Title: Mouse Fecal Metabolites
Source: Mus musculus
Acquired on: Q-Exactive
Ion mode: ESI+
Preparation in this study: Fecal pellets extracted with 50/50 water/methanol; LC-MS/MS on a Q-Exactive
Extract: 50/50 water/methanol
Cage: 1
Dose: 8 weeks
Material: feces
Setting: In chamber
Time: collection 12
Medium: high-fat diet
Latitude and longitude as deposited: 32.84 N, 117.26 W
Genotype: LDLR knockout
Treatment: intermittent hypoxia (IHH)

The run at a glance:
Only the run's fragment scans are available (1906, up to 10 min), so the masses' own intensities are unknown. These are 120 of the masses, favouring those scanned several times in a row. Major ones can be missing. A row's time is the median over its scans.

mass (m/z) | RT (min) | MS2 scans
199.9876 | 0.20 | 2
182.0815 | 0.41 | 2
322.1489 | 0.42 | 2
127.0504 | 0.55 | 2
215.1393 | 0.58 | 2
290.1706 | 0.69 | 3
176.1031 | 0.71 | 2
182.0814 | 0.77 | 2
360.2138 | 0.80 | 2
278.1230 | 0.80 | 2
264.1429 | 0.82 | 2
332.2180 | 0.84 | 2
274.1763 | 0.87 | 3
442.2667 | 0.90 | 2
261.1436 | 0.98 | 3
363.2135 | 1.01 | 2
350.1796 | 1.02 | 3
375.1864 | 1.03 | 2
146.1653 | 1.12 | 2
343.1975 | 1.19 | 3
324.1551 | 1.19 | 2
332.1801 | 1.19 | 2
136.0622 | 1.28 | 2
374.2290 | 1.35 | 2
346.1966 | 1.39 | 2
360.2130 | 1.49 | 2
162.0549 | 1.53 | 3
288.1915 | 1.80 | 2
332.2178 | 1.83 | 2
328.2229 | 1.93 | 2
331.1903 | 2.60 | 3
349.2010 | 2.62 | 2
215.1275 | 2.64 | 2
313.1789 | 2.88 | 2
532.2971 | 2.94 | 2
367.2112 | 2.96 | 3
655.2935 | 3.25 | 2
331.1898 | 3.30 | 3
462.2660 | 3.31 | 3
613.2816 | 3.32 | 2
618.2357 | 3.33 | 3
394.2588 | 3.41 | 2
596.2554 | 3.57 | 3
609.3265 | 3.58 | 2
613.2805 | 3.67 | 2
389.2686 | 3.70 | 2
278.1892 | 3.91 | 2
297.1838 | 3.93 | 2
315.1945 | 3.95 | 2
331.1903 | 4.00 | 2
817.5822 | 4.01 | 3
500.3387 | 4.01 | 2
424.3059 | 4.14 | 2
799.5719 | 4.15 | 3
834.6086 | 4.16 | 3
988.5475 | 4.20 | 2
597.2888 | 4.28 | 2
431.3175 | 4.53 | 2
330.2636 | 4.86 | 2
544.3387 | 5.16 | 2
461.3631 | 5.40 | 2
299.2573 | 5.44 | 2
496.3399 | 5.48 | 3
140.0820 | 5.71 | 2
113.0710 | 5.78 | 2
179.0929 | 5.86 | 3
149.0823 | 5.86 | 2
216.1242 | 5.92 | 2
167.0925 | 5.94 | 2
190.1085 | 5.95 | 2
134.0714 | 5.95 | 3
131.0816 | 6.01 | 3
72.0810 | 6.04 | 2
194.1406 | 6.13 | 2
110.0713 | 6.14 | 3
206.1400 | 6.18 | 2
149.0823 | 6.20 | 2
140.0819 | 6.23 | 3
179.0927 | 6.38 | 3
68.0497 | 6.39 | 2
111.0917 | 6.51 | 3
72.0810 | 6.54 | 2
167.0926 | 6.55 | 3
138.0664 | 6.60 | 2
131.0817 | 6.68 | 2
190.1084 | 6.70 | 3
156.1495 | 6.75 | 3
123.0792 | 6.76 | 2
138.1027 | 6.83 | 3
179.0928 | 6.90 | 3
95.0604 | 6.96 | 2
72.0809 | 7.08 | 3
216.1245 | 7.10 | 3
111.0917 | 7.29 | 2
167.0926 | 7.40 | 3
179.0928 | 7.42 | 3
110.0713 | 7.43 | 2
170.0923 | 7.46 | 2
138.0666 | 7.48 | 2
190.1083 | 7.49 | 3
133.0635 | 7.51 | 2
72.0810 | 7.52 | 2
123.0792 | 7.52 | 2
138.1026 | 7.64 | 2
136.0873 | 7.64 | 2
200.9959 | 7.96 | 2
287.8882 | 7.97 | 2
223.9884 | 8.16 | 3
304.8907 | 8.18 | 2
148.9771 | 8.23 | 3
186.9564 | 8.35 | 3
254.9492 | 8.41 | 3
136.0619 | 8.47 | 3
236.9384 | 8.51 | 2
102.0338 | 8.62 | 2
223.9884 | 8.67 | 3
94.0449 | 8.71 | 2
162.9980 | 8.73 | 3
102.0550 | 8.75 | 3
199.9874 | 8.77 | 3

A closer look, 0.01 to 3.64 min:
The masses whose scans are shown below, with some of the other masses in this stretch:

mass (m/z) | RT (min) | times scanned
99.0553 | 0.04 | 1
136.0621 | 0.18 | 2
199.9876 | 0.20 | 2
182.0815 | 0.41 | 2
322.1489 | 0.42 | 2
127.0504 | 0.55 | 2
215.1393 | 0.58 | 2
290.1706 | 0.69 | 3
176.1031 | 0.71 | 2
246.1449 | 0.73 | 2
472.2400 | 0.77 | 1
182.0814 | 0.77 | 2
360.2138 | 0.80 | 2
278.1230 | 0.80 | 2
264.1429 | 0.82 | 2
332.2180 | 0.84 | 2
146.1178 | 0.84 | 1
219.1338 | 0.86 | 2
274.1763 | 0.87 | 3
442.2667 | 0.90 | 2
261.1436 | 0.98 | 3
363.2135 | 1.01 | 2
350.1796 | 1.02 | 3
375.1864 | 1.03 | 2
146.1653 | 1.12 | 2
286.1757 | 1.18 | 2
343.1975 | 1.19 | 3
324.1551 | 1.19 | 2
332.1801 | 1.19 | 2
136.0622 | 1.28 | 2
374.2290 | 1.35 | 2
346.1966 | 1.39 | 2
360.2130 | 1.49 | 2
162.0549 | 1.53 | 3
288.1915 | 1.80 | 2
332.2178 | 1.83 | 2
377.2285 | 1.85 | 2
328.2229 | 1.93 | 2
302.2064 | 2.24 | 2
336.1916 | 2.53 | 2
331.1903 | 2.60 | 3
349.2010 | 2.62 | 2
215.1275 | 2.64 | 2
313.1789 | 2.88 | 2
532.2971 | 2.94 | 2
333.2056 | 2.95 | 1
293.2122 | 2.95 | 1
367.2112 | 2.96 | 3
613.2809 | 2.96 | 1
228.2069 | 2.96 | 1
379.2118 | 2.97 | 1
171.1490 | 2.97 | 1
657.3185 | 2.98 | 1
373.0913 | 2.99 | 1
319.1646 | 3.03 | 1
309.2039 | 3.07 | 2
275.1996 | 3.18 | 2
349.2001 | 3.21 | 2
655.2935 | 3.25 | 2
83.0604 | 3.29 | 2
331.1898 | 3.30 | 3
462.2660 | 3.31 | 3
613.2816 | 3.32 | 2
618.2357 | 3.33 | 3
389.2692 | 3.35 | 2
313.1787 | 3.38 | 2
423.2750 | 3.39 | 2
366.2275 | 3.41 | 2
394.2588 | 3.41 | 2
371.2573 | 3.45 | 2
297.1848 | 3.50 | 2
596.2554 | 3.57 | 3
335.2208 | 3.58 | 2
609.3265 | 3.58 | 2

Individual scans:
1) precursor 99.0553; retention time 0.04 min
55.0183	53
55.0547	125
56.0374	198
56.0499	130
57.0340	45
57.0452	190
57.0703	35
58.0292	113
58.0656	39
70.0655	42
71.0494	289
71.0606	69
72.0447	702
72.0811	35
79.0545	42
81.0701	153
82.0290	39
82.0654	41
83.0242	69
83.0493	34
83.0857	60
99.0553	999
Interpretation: Likely formula C4H6N2O ([M+H]+, ion C4H7N2O+). (p = 0.89).
Assigned peaks:
55.0183 = C3H3O+
56.0499 = C3H6N+
57.0340 = C3H5O+
57.0452 = C2H5N2+
58.0292 = C2H4NO+
71.0606 = C3H7N2+
72.0447 = C3H6NO+
82.0290 = C4H4NO+
83.0242 = C3H3N2O+
99.0553 = precursor

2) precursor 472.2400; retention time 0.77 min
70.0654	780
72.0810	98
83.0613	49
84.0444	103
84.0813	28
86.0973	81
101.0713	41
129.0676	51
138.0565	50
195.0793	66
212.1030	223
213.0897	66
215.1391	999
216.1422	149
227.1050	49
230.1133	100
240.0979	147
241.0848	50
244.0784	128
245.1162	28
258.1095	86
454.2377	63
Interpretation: Likely formula C20H33N5O8 ([M+H]+, ion C20H34N5O8+). (p = 0.98).
Assigned peaks:
70.0654 = C4H8N+
72.0810 = C4H10N+
83.0613 = C4H7N2+
84.0444 = C4H6NO+
86.0973 = C5H12N+
101.0713 = C4H9N2O+
212.1030 = C9H14N3O3+
215.1391 = C10H19N2O3+
230.1133 = C9H16N3O4+
240.0979 = C10H14N3O4+
244.0784 = C5H14N3O8+
258.1095 = C10H16N3O5+
Chance of each structure for C20H33N5O8 [M+H]+:
7% CC(C)C(NC(=O)C1CCCN1C(=O)C(CCC(N)=O)NC(=O)C(N)CCC(=O)O)C(=O)O (in silico)
5% CC(C)C(NC(=O)C1CCCN1C(=O)C(CCC(=O)O)NC(=O)C(N)CCC(N)=O)C(=O)O (in silico)
88% something else

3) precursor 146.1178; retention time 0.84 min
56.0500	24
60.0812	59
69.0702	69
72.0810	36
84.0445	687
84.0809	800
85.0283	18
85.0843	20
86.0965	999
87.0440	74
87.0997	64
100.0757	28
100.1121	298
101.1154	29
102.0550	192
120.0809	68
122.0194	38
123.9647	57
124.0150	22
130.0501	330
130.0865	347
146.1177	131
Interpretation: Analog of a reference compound (CC(O)CNC(C)C(=O)O); mass difference -1.9793, +CH2 -O. That gives C7H15NO2 ([M+H]+). The formula is firmer than the structure.
Assigned peaks:
72.0810 = C4H10N+
84.0445 = C4H6NO+
84.0809 = C5H10N+
86.0965 = C5H12N+
100.0757 = C5H10NO+
100.1121 = C6H14N+
102.0550 = C4H8NO2+
130.0865 = C6H12NO2+
146.1177 = precursor

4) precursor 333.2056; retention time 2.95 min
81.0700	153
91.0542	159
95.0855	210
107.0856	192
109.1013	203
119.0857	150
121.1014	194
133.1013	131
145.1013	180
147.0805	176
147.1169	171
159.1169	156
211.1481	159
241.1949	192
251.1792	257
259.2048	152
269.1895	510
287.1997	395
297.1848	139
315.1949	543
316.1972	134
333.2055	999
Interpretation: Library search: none. Formula: undetermined. Losses from the precursor: H2O to 315.1949, CH2O2 to 287.1997, CH2O2 + H2O to 269.1895, C2H2O3 to 259.2048. By mass alone: 159.1169 C12H15+, 147.1169 C11H15+, 145.1013 C11H13+, 133.1013 C10H13+, 121.1014 C9H13+, 119.0857 C9H11+, 109.1013 C8H13+, 107.0856 C8H11+, 95.0855 C7H11+, 91.0542 C7H7+, 81.0700 C6H9+.

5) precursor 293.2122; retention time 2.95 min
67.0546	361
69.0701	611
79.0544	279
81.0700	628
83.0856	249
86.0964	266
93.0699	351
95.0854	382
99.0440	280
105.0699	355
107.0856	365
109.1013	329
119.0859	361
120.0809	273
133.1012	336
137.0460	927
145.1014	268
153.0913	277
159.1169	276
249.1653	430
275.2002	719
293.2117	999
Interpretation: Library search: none. Formula: undetermined. By mass alone: 159.1169 C12H15+, 145.1014 C11H13+, 133.1012 C10H13+, 119.0859 C9H11+, 109.1013 C8H13+, 107.0856 C8H11+, 105.0699 C8H9+, 95.0854 C7H11+, 93.0699 C7H9+, 86.0964 C5H12N+, 83.0856 C6H11+, 81.0700 C6H9+, 79.0544 C6H7+, 69.0701 C5H9+, 67.0546 C5H7+.

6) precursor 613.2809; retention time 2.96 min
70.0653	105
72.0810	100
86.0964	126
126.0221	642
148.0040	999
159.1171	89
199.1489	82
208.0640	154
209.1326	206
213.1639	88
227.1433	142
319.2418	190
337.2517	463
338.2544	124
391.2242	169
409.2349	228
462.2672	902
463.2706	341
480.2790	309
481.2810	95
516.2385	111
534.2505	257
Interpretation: Tentatively 3-Sulfocholyltaurine, CC(CCC(=O)NCCS(=O)(=O)O)C1CCC2C3C(O)CC4CC(OS(=O)(=O)O)CCC4(C)C3CC(O)C12C or a related isomer (C26H45NO10S2, [M+NH4]+). (p = 0.52). Class: Steroids and steroid derivatives. This scan alone may not settle the call.
Assigned peaks:
70.0653 = C4H8N+
72.0810 = C4H10N+
86.0964 = C5H12N+
126.0221 = C2H8NO3S+
159.1171 = C12H15+
199.1489 = C15H19+
208.0640 = C7H14NO4S+
213.1639 = C16H21+
227.1433 = C16H19O+
391.2242 = C18H35N2O5S+
409.2349 = C18H37N2O6S+
516.2385 = C25H40O9S+•
Chance of each structure for C26H45NO10S2 [M+NH4]+:
25% 3-Sulfocholyltaurine, CC(CCC(=O)NCCS(=O)(=O)O)C1CCC2C3C(O)CC4CC(OS(=O)(=O)O)CCC4(C)C3CC(O)C12C
12% CC(CCC(=O)NCCS(=O)(=O)O)C1CCC2C3C(OS(=O)(=O)O)CC4CC(O)CCC4(C)C3CC(O)C12C
3% CC(CCC(=O)NCCS(=O)(=O)O)C1CCC2C3C(O)CC4CC(O)CCC4(C)C3CC(OS(=O)(=O)O)C12C (in silico)
60% something else

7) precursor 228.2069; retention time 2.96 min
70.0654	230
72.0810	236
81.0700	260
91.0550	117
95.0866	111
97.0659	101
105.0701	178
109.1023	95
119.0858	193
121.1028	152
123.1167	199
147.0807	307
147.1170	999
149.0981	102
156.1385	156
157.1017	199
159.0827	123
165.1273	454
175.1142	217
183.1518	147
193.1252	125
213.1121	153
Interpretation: Best ion formula, uncertain: C12H26N3O+. This spectrum alone may not be enough to confirm it.

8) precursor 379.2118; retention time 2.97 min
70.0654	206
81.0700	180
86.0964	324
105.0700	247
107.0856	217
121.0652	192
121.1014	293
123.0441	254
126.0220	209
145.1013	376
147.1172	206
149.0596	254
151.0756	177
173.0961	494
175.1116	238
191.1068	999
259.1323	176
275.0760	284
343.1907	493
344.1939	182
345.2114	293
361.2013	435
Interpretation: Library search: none. Tentative formulas, best first: C22H27N4O2+, score 0.30. Losses from the precursor: H2O to 361.2013, 2 H2O to 343.1907. By mass alone: 147.1172 C11H15+, 145.1013 C11H13+, 121.1014 C9H13+, 121.0652 C8H9O+, 107.0856 C8H11+, 105.0700 C8H9+, 86.0964 C5H12N+, 81.0700 C6H9+, 70.0654 C4H8N+.

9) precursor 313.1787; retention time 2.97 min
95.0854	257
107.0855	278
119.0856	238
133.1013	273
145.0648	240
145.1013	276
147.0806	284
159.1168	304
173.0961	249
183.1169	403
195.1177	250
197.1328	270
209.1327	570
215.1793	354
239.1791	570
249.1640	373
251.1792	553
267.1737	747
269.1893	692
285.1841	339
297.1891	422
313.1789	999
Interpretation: The ion is C20H25O3+. (p = 1.00).
Assigned peaks:
95.0854 = C7H11+
107.0855 = C8H11+
119.0856 = C9H11+
133.1013 = C10H13+
145.0648 = C10H9O+
145.1013 = C11H13+
147.0806 = C10H11O+
159.1168 = C12H15+
173.0961 = C12H13O+
183.1169 = C14H15+
195.1177 = C15H15+
197.1328 = C15H17+
209.1327 = C16H17+
215.1793 = C16H23+
239.1791 = C18H23+
249.1640 = C19H21+
251.1792 = C19H23+
267.1737 = C19H23O+
269.1893 = C19H25O+
285.1841 = C19H25O2+
313.1789 = precursor

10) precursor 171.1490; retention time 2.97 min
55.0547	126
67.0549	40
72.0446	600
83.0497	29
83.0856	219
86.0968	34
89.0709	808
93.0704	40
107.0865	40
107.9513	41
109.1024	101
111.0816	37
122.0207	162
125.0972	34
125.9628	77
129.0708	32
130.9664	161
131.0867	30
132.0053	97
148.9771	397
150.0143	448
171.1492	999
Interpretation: [M+H]+ of C9H18N2O; best candidate, uncertain: 3-Cyclohexyl-1,1-dimethylurea, CN(C)C(=O)NC1CCCCC1. (p = 0.62).
Assigned peaks:
55.0547 = C4H7+
67.0549 = C5H7+
72.0446 = C3H6NO+
83.0856 = C6H11+
86.0968 = C5H12N+
89.0709 = C3H9N2O+
93.0704 = C7H9+
107.0865 = C8H11+
171.1492 = precursor
Chance of each structure for C9H18N2O [M+H]+:
62% 3-Cyclohexyl-1,1-dimethylurea, CN(C)C(=O)NC1CCCCC1
38% something else

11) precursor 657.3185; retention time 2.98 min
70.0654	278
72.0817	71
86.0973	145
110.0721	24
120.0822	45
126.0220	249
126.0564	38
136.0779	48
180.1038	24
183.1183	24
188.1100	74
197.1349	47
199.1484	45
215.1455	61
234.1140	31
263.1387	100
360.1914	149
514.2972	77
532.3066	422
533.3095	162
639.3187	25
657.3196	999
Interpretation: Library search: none. Formula: undetermined. By mass alone: 86.0973 C5H12N+, 72.0817 C4H10N+, 70.0654 C4H8N+.

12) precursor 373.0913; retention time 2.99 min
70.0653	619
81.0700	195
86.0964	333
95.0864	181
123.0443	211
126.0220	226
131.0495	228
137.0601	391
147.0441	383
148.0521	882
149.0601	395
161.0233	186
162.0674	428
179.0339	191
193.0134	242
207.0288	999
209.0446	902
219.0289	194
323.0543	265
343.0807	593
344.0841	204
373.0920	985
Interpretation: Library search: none. Tentative formulas, best first: C11H21N2O10S+, score 0.24. Losses from the precursor: CH2O to 343.0807. By mass alone: 123.0443 C7H7O2+, 95.0864 C7H11+, 86.0964 C5H12N+, 81.0700 C6H9+, 70.0653 C4H8N+.

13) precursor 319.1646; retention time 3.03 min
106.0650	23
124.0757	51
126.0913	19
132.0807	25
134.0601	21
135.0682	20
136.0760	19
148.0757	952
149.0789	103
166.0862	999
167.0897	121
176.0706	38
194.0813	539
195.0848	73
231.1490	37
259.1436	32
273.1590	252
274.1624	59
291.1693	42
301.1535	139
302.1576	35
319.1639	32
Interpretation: The ion is C17H23N2O4+. (p = 1.00).
Assigned peaks:
124.0757 = C7H10NO+
148.0757 = C9H10NO+
166.0862 = C9H12NO2+
194.0813 = C10H12NO3+
273.1590 = C16H21N2O2+
291.1693 = C16H23N2O3+
301.1535 = C17H21N2O3+
319.1639 = precursor

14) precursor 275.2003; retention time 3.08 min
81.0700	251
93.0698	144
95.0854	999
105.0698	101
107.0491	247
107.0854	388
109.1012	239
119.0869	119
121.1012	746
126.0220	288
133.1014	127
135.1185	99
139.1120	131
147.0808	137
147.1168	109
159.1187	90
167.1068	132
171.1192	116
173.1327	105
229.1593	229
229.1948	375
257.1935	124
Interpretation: The ion is C18H27O2+. (p = 1.00).
Assigned peaks:
81.0700 = C6H9+
93.0698 = C7H9+
95.0854 = C7H11+
105.0698 = C8H9+
107.0491 = C7H7O+
107.0854 = C8H11+
109.1012 = C8H13+
121.1012 = C9H13+
133.1014 = C10H13+
139.1120 = C9H15O+
147.0808 = C10H11O+
147.1168 = C11H15+
167.1068 = C10H15O2+
173.1327 = C13H17+
229.1593 = C16H21O+
229.1948 = C17H25+

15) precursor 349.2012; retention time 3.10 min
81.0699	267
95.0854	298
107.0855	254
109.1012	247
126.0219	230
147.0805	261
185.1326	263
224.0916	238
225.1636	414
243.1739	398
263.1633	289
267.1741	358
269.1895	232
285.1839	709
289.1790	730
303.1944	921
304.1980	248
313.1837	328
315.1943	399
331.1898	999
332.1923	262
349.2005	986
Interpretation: The ion is C20H29O5+. (p = 1.00).
Assigned peaks:
81.0699 = C6H9+
95.0854 = C7H11+
107.0855 = C8H11+
109.1012 = C8H13+
147.0805 = C10H11O+
185.1326 = C14H17+
225.1636 = C17H21+
243.1739 = C17H23O+
263.1633 = C16H23O3+
267.1741 = C19H23O+
269.1895 = C19H25O+
285.1839 = C19H25O2+
289.1790 = C18H25O3+
303.1944 = C19H27O3+
331.1898 = C20H27O4+
349.2005 = precursor

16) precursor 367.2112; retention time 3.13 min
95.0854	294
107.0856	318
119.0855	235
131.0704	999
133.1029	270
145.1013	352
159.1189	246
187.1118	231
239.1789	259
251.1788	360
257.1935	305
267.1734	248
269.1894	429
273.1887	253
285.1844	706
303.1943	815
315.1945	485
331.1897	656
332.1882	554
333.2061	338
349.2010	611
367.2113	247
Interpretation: Formula only (level 4): C20H30O6, [M+H]+.
Assigned peaks:
95.0854 = C7H11+
107.0856 = C8H11+
119.0855 = C9H11+
131.0704 = C6H11O3+
145.1013 = C11H13+
187.1118 = C13H15O+
239.1789 = C18H23+
251.1788 = C19H23+
267.1734 = C19H23O+
269.1894 = C19H25O+
285.1844 = C19H25O2+
303.1943 = C19H27O3+
331.1897 = C20H27O4+
349.2010 = C20H29O5+
367.2113 = precursor

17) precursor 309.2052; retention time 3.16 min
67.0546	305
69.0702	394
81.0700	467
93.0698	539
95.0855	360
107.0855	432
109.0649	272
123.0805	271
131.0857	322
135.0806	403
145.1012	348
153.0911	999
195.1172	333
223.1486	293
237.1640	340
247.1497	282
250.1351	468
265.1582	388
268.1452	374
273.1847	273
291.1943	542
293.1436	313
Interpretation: The ion is C18H29O4+. (p = 0.93).
Assigned peaks:
67.0546 = C5H7+
69.0702 = C5H9+
81.0700 = C6H9+
93.0698 = C7H9+
95.0855 = C7H11+
107.0855 = C8H11+
109.0649 = C7H9O+
123.0805 = C8H11O+
131.0857 = C10H11+
135.0806 = C9H11O+
145.1012 = C11H13+
153.0911 = C9H13O2+
195.1172 = C15H15+
223.1486 = C17H19+
237.1640 = C18H21+
273.1847 = C18H25O2+
291.1943 = C18H27O3+

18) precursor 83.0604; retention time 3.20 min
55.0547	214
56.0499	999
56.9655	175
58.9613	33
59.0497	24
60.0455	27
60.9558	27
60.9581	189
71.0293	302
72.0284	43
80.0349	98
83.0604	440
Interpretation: Likely formula C4H6N2 ([M+H]+, ion C4H7N2+). (p = 0.94).
Assigned peaks:
56.0499 = C3H6N+
83.0604 = precursor
Chance of each structure for C4H6N2 [M+H]+:
48% Fomepizole, Cc1cn[nH]c1
6% 4-methylimidazole, Cc1cnc[nH]1
46% something else

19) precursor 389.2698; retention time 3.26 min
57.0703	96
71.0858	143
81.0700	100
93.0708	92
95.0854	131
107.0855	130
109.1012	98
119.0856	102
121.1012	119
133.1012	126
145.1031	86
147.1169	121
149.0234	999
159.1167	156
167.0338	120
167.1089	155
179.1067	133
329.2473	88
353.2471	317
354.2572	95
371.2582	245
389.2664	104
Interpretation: The ion is C24H37O4+. (p = 1.00).
Assigned peaks:
57.0703 = C4H9+
71.0858 = C5H11+
81.0700 = C6H9+
93.0708 = C7H9+
95.0854 = C7H11+
107.0855 = C8H11+
109.1012 = C8H13+
119.0856 = C9H11+
121.1012 = C9H13+
133.1012 = C10H13+
147.1169 = C11H15+
149.0234 = C8H5O3+
159.1167 = C12H15+
167.0338 = C8H7O4+
179.1067 = C11H15O2+
329.2473 = C22H33O2+
353.2471 = C24H33O2+
371.2582 = C24H35O3+
389.2664 = precursor

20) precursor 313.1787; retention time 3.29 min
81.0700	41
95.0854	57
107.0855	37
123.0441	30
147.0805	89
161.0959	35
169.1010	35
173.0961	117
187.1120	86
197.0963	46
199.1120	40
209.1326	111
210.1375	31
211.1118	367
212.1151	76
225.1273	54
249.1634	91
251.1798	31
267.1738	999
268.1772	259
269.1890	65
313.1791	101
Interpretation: The ion is C20H25O3+. (p = 1.00).
Assigned peaks:
81.0700 = C6H9+
95.0854 = C7H11+
147.0805 = C10H11O+
173.0961 = C12H13O+
187.1120 = C13H15O+
197.0963 = C14H13O+
209.1326 = C16H17+
211.1118 = C15H15O+
225.1273 = C16H17O+
249.1634 = C19H21+
267.1738 = C19H23O+
269.1890 = C19H25O+
313.1791 = precursor

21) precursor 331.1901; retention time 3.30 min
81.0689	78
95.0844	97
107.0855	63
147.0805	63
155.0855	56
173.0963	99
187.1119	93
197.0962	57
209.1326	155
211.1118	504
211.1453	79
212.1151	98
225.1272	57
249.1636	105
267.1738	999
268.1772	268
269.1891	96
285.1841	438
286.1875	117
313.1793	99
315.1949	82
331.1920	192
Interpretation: The ion is C20H27O4+. (p = 1.00). Class: Prenol lipids.
Assigned peaks:
107.0855 = C8H11+
147.0805 = C10H11O+
155.0855 = C12H11+
173.0963 = C12H13O+
187.1119 = C13H15O+
197.0962 = C14H13O+
209.1326 = C16H17+
211.1118 = C15H15O+
225.1272 = C16H17O+
249.1636 = C19H21+
267.1738 = C19H23O+
269.1891 = C19H25O+
285.1841 = C19H25O2+
313.1793 = C20H25O3+
331.1920 = precursor

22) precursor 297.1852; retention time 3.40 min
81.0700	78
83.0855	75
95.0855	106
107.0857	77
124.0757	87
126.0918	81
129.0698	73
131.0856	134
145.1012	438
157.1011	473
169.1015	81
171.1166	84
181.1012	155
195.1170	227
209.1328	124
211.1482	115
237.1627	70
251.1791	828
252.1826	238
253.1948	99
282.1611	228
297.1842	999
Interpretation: The ion is C20H25O2+. (p = 1.00).
Assigned peaks:
81.0700 = C6H9+
83.0855 = C6H11+
95.0855 = C7H11+
107.0857 = C8H11+
129.0698 = C10H9+
131.0856 = C10H11+
145.1012 = C11H13+
157.1011 = C12H13+
169.1015 = C13H13+
171.1166 = C13H15+
181.1012 = C14H13+
195.1170 = C15H15+
209.1328 = C16H17+
211.1482 = C16H19+
237.1627 = C18H21+
251.1791 = C19H23+
253.1948 = C19H25+
282.1611 = C19H22O2+•
297.1842 = precursor
Chance of each structure:
19% CC(C)(O)c1ccc2c(c1)C(O)CC1C(C)(C(=O)O)CCCC21C as [M+H-2H2O]+
5% C=C(C)c1ccc2c(c1)C=CC1C(C)(C(=O)O)CCCC21C as [M+H]+
76% something else

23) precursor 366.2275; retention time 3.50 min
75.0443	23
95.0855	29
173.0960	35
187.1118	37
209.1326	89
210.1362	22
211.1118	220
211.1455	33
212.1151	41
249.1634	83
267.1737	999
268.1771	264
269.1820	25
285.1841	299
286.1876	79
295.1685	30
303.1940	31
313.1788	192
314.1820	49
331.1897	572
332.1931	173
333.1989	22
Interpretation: Likely formula C20H28O5 ([M+NH4]+, ion C20H32NO5+). (p = 0.95). Class: Prenol lipids.
Assigned peaks:
249.1634 = C19H21+
267.1737 = C19H23O+
285.1841 = C19H25O2+
313.1788 = C20H25O3+
331.1897 = C20H27O4+

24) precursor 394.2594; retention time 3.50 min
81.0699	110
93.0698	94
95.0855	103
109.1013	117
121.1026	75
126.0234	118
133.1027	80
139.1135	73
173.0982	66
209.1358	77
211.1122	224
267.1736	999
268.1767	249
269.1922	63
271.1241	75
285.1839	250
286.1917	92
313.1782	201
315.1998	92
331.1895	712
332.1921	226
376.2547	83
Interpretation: The ion is C22H36NO5+. (p = 0.99).
Assigned peaks:
81.0699 = C6H9+
93.0698 = C7H9+
95.0855 = C7H11+
109.1013 = C8H13+
211.1122 = C15H15O+
267.1736 = C19H23O+
285.1839 = C19H25O2+
313.1782 = C20H25O3+
331.1895 = C20H27O4+

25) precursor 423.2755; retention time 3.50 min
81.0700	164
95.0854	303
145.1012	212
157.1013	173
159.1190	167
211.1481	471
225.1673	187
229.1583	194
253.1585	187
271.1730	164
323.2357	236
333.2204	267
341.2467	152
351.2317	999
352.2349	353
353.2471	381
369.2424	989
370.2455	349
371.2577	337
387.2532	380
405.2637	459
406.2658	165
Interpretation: Likely formula C24H38O6 ([M+H]+, ion C24H39O6+). (p = 0.97). Class: Steroids and steroid derivatives.
Assigned peaks:
81.0700 = C6H9+
95.0854 = C7H11+
145.1012 = C11H13+
157.1013 = C12H13+
211.1481 = C16H19+
229.1583 = C16H21O+
323.2357 = C23H31O+
333.2204 = C24H29O+
341.2467 = C23H33O2+
351.2317 = C24H31O2+
369.2424 = C24H33O3+
387.2532 = C24H35O4+
405.2637 = C24H37O5+
Chance of each structure for C24H38O6 [M+H]+:
23% CC(CCC(=O)O)C1CCC2C3C(O)CC4CC(O)CCC4(C)C3C(=O)C(O)C12C
14% CC(CCC(=O)O)C1CCC2C3C(=O)C(O)C4CC(O)CCC4(C)C3CC(O)C12C
4% CC(CCC(=O)O)C1CCC2C3C(O)CC4CC(O)CCC4(C)C3(O)CC(=O)C12C
59% something else

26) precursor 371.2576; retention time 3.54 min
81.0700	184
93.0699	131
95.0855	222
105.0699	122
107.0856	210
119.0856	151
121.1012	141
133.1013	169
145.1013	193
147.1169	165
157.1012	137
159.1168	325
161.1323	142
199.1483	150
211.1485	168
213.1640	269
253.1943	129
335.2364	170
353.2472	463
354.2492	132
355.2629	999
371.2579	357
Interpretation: Level 3: related to the [M+H-2H2O]+ ion of cholic acid, CC(CCC(=O)O)C1CCC2C3C(O)CC4CC(O)CCC4(C)C3CC(O)C12C, with -H2 (-2.0157 Da). Ion formula C24H35O3+. The scaffold is a hypothesis.
Assigned peaks:
81.0700 = C6H9+
93.0699 = C7H9+
95.0855 = C7H11+
105.0699 = C8H9+
107.0856 = C8H11+
119.0856 = C9H11+
121.1012 = C9H13+
133.1013 = C10H13+
145.1013 = C11H13+
147.1169 = C11H15+
157.1012 = C12H13+
159.1168 = C12H15+
161.1323 = C12H17+
199.1483 = C15H19+
211.1485 = C16H19+
213.1640 = C16H21+
253.1943 = C19H25+
335.2364 = C24H31O+
353.2472 = C24H33O2+
371.2579 = precursor

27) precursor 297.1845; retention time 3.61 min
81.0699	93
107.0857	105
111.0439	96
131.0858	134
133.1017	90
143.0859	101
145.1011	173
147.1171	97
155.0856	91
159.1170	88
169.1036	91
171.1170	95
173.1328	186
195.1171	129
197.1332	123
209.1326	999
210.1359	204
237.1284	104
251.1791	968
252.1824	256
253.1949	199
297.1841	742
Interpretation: Likely formula C20H24O2 ([M+H]+, ion C20H25O2+). (p = 0.92).
Assigned peaks:
81.0699 = C6H9+
107.0857 = C8H11+
111.0439 = C6H7O2+
131.0858 = C10H11+
133.1017 = C10H13+
143.0859 = C11H11+
145.1011 = C11H13+
147.1171 = C11H15+
155.0856 = C12H11+
159.1170 = C12H15+
171.1170 = C13H15+
173.1328 = C13H17+
195.1171 = C15H15+
197.1332 = C15H17+
209.1326 = C16H17+
237.1284 = C17H17O+
251.1791 = C19H23+
253.1949 = C19H25+
297.1841 = precursor
Chance of each structure for C20H24O2 [M+H]+:
44% CC(C)c1ccc2c(c1)CCC1C3=C(CCC21C)C(=O)OC3
56% something else

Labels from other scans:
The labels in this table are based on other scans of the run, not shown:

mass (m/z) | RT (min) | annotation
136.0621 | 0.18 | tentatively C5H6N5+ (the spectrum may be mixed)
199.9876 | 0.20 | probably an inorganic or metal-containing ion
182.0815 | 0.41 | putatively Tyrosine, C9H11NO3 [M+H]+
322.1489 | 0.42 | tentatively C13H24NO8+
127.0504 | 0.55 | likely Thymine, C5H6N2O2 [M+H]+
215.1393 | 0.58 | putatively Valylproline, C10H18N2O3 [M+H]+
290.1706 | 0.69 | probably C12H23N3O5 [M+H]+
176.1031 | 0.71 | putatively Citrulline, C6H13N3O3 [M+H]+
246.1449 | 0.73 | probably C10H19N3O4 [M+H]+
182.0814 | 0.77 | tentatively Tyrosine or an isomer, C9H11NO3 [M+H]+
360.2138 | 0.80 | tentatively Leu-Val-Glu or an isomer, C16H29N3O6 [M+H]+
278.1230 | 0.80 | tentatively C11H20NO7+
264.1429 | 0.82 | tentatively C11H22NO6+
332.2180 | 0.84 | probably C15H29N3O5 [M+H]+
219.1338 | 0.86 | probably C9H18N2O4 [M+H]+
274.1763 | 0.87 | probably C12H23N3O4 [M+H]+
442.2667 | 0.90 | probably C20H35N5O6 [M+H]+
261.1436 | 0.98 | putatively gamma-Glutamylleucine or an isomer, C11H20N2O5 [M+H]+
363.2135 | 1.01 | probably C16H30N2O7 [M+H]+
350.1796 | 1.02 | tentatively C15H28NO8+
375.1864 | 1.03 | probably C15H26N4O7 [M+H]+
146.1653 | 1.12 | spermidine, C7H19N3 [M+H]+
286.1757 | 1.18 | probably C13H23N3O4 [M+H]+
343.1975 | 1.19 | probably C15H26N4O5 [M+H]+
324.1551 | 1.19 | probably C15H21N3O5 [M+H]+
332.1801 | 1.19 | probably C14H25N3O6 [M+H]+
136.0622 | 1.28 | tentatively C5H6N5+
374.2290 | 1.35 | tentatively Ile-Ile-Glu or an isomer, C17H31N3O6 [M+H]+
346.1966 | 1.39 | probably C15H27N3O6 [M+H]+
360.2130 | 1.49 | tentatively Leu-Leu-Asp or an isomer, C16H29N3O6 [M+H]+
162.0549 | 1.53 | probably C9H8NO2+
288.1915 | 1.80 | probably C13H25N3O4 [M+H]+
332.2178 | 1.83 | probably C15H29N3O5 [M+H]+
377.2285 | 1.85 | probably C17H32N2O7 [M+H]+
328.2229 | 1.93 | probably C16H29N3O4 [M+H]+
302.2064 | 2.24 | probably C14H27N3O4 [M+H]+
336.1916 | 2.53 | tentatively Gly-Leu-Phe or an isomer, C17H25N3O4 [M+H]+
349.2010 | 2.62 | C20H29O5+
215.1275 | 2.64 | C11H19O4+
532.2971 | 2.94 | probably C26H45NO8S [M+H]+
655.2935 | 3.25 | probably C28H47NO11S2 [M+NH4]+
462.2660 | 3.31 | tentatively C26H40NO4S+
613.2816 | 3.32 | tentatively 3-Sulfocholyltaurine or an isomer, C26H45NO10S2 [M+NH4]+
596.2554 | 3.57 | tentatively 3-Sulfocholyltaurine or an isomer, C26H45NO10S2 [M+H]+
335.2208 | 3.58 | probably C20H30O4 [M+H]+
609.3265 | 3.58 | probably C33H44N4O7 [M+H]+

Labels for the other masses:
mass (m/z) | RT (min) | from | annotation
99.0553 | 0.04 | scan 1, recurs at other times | probably C4H6N2O [M+H]+ (perhaps background, or a peak's tail)
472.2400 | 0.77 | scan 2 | probably C20H33N5O8 [M+H]+
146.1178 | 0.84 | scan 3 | probably C7H15NO2 [M+H]+
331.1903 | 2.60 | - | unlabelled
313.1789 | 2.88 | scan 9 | C20H25O3+
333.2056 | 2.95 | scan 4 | unlabelled
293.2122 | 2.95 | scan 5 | unlabelled
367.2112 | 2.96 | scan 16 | probably C20H30O6 [M+H]+
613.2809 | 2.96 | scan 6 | tentatively 3-Sulfocholyltaurine or an isomer, C26H45NO10S2 [M+NH4]+
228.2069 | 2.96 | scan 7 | tentatively C12H26N3O+
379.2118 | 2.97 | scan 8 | unlabelled
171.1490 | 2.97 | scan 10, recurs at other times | tentatively 3-Cyclohexyl-1,1-dimethylurea, C9H18N2O [M+H]+ (perhaps background, or a peak's tail)
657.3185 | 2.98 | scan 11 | unlabelled
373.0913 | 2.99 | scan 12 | unlabelled
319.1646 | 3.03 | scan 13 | C17H23N2O4+
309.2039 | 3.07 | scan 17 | C18H29O4+
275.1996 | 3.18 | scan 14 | C18H27O2+
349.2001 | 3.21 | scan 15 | C20H29O5+
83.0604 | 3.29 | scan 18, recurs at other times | probably C4H6N2 [M+H]+ (perhaps background, or a peak's tail)
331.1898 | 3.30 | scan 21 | C20H27O4+
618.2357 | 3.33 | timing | probably [M+Na]+ of the molecule that gives 613.2816 (tentatively 3-Sulfocholyltaurine or an isomer)
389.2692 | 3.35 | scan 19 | C24H37O4+
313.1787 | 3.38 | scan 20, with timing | probably [M+H-2H2O]+ of the molecule that gives 366.2275 (C20H28O5)
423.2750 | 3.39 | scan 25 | probably C24H38O6 [M+H]+
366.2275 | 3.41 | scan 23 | probably C20H28O5 [M+NH4]+
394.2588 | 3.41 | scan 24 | C22H36NO5+
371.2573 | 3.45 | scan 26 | C24H35O3+
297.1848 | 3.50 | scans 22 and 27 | probably C20H24O2 [M+H]+

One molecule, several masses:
- At 3.32 min, 2 masses probably come from one molecule, tentatively 3-Sulfocholyltaurine or an isomer (C26H45NO10S2): 613.2816 [M+NH4]+ and 618.2357 [M+Na]+.
- At 3.41 min, 2 masses probably come from one molecule, C20H28O5: 366.2275 [M+NH4]+ and 313.1787 [M+H-2H2O]+.